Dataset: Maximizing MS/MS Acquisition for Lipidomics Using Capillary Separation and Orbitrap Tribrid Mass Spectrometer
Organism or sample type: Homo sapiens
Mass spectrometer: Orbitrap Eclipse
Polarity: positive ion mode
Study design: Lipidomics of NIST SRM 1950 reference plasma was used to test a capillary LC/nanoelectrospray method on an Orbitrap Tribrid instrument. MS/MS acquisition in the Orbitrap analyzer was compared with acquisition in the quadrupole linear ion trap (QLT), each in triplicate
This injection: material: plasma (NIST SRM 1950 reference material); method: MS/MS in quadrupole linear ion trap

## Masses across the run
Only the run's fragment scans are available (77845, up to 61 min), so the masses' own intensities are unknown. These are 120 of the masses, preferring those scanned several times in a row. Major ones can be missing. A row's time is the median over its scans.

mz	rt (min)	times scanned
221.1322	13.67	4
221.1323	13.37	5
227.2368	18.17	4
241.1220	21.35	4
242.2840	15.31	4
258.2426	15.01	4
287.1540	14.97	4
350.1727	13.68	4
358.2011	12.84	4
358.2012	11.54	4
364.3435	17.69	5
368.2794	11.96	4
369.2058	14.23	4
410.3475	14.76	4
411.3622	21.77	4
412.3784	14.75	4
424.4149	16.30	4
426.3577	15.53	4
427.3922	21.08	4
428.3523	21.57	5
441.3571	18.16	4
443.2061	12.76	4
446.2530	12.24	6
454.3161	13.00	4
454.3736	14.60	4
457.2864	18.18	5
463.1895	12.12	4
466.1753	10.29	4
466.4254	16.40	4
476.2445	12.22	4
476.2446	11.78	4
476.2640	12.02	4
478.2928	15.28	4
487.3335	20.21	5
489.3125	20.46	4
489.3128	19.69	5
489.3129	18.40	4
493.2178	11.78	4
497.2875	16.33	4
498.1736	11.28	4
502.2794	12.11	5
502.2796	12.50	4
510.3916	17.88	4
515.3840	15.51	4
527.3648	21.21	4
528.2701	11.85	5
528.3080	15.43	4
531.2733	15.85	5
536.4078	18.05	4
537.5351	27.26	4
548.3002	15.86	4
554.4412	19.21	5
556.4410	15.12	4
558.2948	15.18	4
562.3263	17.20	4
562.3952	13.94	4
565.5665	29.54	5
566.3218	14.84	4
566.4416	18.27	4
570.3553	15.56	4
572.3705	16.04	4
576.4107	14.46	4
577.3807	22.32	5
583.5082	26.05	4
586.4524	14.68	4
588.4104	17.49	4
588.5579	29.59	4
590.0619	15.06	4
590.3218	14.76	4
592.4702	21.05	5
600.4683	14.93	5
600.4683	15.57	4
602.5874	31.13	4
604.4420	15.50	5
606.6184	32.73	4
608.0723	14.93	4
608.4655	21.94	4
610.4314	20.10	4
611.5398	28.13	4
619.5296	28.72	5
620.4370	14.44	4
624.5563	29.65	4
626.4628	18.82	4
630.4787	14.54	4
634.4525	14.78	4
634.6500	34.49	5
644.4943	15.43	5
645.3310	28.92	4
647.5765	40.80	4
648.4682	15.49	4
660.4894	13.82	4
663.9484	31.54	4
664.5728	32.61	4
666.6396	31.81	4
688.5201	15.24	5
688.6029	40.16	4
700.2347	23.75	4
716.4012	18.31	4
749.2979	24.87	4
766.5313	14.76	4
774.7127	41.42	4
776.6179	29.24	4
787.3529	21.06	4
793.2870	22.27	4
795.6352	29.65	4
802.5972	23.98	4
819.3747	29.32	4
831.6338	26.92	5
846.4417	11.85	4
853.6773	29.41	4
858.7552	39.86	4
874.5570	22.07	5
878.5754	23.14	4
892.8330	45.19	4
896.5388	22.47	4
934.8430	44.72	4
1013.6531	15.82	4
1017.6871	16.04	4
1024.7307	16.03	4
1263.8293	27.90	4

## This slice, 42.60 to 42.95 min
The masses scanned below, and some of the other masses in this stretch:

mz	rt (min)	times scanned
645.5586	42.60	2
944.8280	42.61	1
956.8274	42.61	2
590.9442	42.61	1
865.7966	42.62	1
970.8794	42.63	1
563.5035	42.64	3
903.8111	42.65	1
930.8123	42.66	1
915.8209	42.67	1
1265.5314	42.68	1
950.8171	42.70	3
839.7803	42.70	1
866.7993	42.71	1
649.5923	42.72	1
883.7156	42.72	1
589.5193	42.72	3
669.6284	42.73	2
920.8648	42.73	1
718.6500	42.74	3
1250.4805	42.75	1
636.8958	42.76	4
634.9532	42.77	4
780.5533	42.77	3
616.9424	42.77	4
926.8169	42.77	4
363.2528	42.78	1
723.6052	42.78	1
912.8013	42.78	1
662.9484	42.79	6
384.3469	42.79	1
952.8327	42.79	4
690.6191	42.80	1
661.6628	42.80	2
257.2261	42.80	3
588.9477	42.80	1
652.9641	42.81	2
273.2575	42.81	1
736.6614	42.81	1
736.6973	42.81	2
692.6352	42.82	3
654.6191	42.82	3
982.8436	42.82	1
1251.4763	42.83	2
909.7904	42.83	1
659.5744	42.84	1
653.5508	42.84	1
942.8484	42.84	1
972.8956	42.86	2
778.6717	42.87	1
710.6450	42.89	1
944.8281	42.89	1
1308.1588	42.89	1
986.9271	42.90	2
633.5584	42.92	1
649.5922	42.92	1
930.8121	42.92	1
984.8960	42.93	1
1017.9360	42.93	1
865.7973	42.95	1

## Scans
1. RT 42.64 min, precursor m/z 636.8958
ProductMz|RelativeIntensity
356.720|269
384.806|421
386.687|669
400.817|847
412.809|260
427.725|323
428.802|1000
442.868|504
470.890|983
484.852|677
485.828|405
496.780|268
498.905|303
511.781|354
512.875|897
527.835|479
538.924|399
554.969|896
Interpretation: Reads as inorganic or metal-containing ion. Confidence 0.65.

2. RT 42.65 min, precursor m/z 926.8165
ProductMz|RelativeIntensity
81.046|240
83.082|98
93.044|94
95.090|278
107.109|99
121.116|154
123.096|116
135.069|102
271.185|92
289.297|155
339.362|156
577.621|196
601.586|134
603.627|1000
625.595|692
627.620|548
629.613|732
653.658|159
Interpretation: The ion is C59H108NO6+.

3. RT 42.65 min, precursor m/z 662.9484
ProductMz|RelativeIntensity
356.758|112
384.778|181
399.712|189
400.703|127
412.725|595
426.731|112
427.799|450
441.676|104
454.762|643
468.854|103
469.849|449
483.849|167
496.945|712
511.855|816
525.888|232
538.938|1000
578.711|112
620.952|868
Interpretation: Reads as inorganic or metal-containing ion. Confidence 0.65.

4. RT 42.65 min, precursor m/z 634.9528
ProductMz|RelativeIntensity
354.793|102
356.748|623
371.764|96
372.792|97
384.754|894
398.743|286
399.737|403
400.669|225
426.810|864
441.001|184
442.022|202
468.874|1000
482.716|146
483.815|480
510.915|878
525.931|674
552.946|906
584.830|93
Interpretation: Reads as inorganic or metal-containing ion. Confidence 0.65.

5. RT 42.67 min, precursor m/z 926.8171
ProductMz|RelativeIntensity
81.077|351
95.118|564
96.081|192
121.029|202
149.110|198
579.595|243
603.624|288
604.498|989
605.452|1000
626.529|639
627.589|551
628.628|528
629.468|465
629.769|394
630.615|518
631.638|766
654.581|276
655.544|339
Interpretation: The ion is C59H108NO6+.

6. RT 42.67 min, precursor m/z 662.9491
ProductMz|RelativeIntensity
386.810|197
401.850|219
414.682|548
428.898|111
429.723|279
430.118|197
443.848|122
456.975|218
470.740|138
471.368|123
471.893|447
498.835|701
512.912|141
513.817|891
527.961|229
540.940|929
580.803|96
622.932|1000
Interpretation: Reads as inorganic or metal-containing ion. Confidence 0.65.

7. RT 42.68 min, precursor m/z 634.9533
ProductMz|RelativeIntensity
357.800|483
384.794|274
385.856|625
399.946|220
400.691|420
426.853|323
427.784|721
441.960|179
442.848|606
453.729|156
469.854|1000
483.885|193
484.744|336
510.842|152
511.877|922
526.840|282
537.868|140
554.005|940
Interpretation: Reads as inorganic or metal-containing ion. Confidence 0.65.

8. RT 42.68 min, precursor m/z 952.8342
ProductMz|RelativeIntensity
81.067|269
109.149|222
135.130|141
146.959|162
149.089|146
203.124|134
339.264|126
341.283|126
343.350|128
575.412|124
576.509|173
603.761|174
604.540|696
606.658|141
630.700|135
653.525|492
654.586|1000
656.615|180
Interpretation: Best ion formula, uncertain: C61H110NO6+.

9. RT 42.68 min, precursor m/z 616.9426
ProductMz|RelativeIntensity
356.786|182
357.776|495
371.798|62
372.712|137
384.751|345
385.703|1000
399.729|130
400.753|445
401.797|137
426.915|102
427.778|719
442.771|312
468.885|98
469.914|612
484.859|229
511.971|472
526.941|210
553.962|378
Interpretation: Reads as inorganic or metal-containing ion. Confidence 0.65.

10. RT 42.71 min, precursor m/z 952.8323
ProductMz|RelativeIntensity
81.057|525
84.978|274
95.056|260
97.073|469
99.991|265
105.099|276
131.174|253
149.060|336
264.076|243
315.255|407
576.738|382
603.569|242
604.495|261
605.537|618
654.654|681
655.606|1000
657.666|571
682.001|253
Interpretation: The ion is C61H110NO6+.

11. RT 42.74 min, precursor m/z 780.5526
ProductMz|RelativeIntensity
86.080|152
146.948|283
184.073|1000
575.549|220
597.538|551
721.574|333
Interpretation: PC 36:5, C44H78NO8P, [M+H]+; phosphatidylcholine by its class-specific fragments.
Annotated peaks: 146.948 C3O5P+; 184.073 C5H15NO4P+

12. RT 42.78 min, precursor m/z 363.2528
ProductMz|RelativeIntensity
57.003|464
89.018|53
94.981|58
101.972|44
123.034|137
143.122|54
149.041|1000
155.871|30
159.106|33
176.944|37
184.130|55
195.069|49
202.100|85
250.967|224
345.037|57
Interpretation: The ion is C22H35O4+. A better scan would help confirm this. Much of the strong signal is not assigned to this ion.

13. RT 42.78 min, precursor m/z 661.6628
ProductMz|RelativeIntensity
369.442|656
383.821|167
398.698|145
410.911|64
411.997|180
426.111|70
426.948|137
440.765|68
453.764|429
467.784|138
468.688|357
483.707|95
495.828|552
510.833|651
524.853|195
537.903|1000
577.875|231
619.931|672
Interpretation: Reads as inorganic or metal-containing ion. Confidence 0.65.

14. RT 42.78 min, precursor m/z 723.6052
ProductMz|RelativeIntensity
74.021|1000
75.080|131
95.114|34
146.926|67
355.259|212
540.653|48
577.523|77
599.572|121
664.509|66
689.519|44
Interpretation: The ion is C49H80NaO2+. Another ion of the same compound would help confirm this.

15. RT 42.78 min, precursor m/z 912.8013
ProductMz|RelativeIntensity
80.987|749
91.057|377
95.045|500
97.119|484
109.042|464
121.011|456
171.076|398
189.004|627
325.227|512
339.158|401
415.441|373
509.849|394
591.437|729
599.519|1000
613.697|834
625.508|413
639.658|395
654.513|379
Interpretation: Best ion formula, uncertain: C58H106NO6+. Much of the strong signal is not assigned to this ion.

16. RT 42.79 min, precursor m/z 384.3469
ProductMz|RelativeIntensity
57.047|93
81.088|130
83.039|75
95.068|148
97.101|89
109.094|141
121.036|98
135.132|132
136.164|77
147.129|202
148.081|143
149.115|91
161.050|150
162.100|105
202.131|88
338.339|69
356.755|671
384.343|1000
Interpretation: Unassigned.

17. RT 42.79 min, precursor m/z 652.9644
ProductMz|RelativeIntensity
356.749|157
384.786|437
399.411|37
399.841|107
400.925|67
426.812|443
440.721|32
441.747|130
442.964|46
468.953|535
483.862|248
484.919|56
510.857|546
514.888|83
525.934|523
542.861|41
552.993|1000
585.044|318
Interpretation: Reads as inorganic or metal-containing ion. Confidence 0.65.

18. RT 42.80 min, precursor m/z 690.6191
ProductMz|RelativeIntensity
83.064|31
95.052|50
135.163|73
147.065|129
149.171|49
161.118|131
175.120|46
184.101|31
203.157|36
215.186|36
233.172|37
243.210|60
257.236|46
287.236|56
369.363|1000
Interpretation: Best ion formula, uncertain: C47H80NO2+.

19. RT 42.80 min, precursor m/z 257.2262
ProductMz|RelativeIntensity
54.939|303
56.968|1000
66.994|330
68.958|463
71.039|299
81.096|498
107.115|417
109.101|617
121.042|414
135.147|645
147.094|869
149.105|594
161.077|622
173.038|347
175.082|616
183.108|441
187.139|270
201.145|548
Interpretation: Not annotated.

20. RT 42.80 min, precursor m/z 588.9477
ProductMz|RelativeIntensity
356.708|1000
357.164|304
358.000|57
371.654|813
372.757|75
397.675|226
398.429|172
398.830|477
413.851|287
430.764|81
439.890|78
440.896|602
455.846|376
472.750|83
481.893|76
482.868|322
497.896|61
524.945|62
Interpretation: Reads as inorganic or metal-containing ion. Confidence 0.65.

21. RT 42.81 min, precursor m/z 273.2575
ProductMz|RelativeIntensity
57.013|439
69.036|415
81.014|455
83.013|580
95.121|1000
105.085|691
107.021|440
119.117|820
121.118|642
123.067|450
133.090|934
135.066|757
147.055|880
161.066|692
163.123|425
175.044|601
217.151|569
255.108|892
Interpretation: Not annotated.

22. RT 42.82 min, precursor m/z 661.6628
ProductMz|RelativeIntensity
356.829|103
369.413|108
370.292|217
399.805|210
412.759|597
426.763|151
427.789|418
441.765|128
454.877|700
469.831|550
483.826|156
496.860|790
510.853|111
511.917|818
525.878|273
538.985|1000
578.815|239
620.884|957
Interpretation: Reads as inorganic or metal-containing ion. Confidence 0.65.

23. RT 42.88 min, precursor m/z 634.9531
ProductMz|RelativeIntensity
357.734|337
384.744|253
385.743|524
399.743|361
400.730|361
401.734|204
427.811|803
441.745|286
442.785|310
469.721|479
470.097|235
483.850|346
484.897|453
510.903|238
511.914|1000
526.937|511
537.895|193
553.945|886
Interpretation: Reads as inorganic or metal-containing ion. Confidence 0.65.

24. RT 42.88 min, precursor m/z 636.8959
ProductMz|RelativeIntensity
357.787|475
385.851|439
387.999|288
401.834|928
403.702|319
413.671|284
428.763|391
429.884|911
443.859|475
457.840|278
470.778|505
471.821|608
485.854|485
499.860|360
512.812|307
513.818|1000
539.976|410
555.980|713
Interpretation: Reads as inorganic or metal-containing ion. Confidence 0.65.

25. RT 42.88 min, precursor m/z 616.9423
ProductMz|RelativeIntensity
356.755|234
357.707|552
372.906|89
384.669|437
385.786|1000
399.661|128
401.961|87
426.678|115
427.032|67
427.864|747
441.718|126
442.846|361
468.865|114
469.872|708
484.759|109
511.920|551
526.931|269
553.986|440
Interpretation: Reads as inorganic or metal-containing ion. Confidence 0.65.

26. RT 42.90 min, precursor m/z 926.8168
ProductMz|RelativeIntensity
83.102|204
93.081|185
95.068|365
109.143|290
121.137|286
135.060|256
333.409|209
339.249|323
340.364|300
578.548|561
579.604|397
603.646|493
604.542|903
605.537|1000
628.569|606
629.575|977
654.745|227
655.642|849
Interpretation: The ion is C59H108NO6+.

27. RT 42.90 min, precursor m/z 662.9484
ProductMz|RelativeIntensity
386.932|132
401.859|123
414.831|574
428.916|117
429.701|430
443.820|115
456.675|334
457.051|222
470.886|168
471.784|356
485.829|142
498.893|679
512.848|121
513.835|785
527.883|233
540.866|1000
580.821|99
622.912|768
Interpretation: Reads as inorganic or metal-containing ion. Confidence 0.65.

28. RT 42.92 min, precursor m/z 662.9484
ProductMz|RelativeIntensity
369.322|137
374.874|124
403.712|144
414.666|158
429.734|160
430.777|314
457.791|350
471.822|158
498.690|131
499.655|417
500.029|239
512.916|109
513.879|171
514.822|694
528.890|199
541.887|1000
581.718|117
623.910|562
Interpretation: Reads as inorganic or metal-containing ion. Confidence 0.65.

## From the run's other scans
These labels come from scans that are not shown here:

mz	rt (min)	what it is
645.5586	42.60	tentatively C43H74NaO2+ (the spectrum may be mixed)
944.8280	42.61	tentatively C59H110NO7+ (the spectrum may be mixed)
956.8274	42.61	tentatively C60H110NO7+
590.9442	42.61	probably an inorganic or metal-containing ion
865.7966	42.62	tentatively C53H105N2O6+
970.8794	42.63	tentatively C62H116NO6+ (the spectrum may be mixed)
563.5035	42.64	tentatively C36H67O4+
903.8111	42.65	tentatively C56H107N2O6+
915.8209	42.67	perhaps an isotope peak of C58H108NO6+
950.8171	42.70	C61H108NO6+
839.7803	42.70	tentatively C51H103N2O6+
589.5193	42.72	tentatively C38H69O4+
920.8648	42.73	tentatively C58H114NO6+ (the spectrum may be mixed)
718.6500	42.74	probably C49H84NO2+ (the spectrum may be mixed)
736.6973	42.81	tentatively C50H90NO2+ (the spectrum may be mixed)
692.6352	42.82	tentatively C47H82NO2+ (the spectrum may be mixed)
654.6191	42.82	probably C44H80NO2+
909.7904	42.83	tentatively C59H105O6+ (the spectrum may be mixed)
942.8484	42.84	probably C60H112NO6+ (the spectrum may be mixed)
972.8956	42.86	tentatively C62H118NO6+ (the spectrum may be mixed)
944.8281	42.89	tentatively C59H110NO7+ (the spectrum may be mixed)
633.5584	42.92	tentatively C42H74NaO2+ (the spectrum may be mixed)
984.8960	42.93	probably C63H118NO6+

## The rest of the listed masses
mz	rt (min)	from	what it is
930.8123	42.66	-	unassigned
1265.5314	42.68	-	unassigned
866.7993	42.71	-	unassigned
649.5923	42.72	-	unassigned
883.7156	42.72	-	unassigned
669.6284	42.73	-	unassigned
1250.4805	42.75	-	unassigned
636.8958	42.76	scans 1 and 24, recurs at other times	probably an inorganic or metal-containing ion (perhaps background, or a peak's tail)
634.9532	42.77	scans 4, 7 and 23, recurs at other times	probably an inorganic or metal-containing ion (perhaps background, or a peak's tail)
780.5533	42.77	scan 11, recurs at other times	PC 36:5, C44H78NO8P [M+H]+ (perhaps background, or a peak's tail)
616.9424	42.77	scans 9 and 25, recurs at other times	probably an inorganic or metal-containing ion (perhaps background, or a peak's tail)
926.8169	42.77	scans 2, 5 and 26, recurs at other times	probably C59H108NO6+ (perhaps background, or a peak's tail)
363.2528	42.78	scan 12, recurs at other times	probably C22H35O4+ (the spectrum may be mixed) (perhaps background, or a peak's tail)
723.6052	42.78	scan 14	probably C49H80NaO2+
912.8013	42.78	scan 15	tentatively C58H106NO6+ (the spectrum may be mixed)
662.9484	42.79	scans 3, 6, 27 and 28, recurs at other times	probably an inorganic or metal-containing ion (perhaps background, or a peak's tail)
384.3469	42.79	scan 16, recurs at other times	unassigned (perhaps background, or a peak's tail)
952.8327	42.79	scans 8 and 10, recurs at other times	tentatively C61H110NO6+ (perhaps background, or a peak's tail)
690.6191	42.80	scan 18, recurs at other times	tentatively C47H80NO2+ (perhaps background, or a peak's tail)
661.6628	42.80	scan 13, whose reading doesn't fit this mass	unassigned
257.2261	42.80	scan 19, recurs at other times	unassigned (perhaps background, or a peak's tail)
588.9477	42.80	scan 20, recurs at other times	probably an inorganic or metal-containing ion (perhaps background, or a peak's tail)
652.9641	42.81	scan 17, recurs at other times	probably an inorganic or metal-containing ion (perhaps background, or a peak's tail)
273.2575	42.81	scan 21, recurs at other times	unassigned (perhaps background, or a peak's tail)
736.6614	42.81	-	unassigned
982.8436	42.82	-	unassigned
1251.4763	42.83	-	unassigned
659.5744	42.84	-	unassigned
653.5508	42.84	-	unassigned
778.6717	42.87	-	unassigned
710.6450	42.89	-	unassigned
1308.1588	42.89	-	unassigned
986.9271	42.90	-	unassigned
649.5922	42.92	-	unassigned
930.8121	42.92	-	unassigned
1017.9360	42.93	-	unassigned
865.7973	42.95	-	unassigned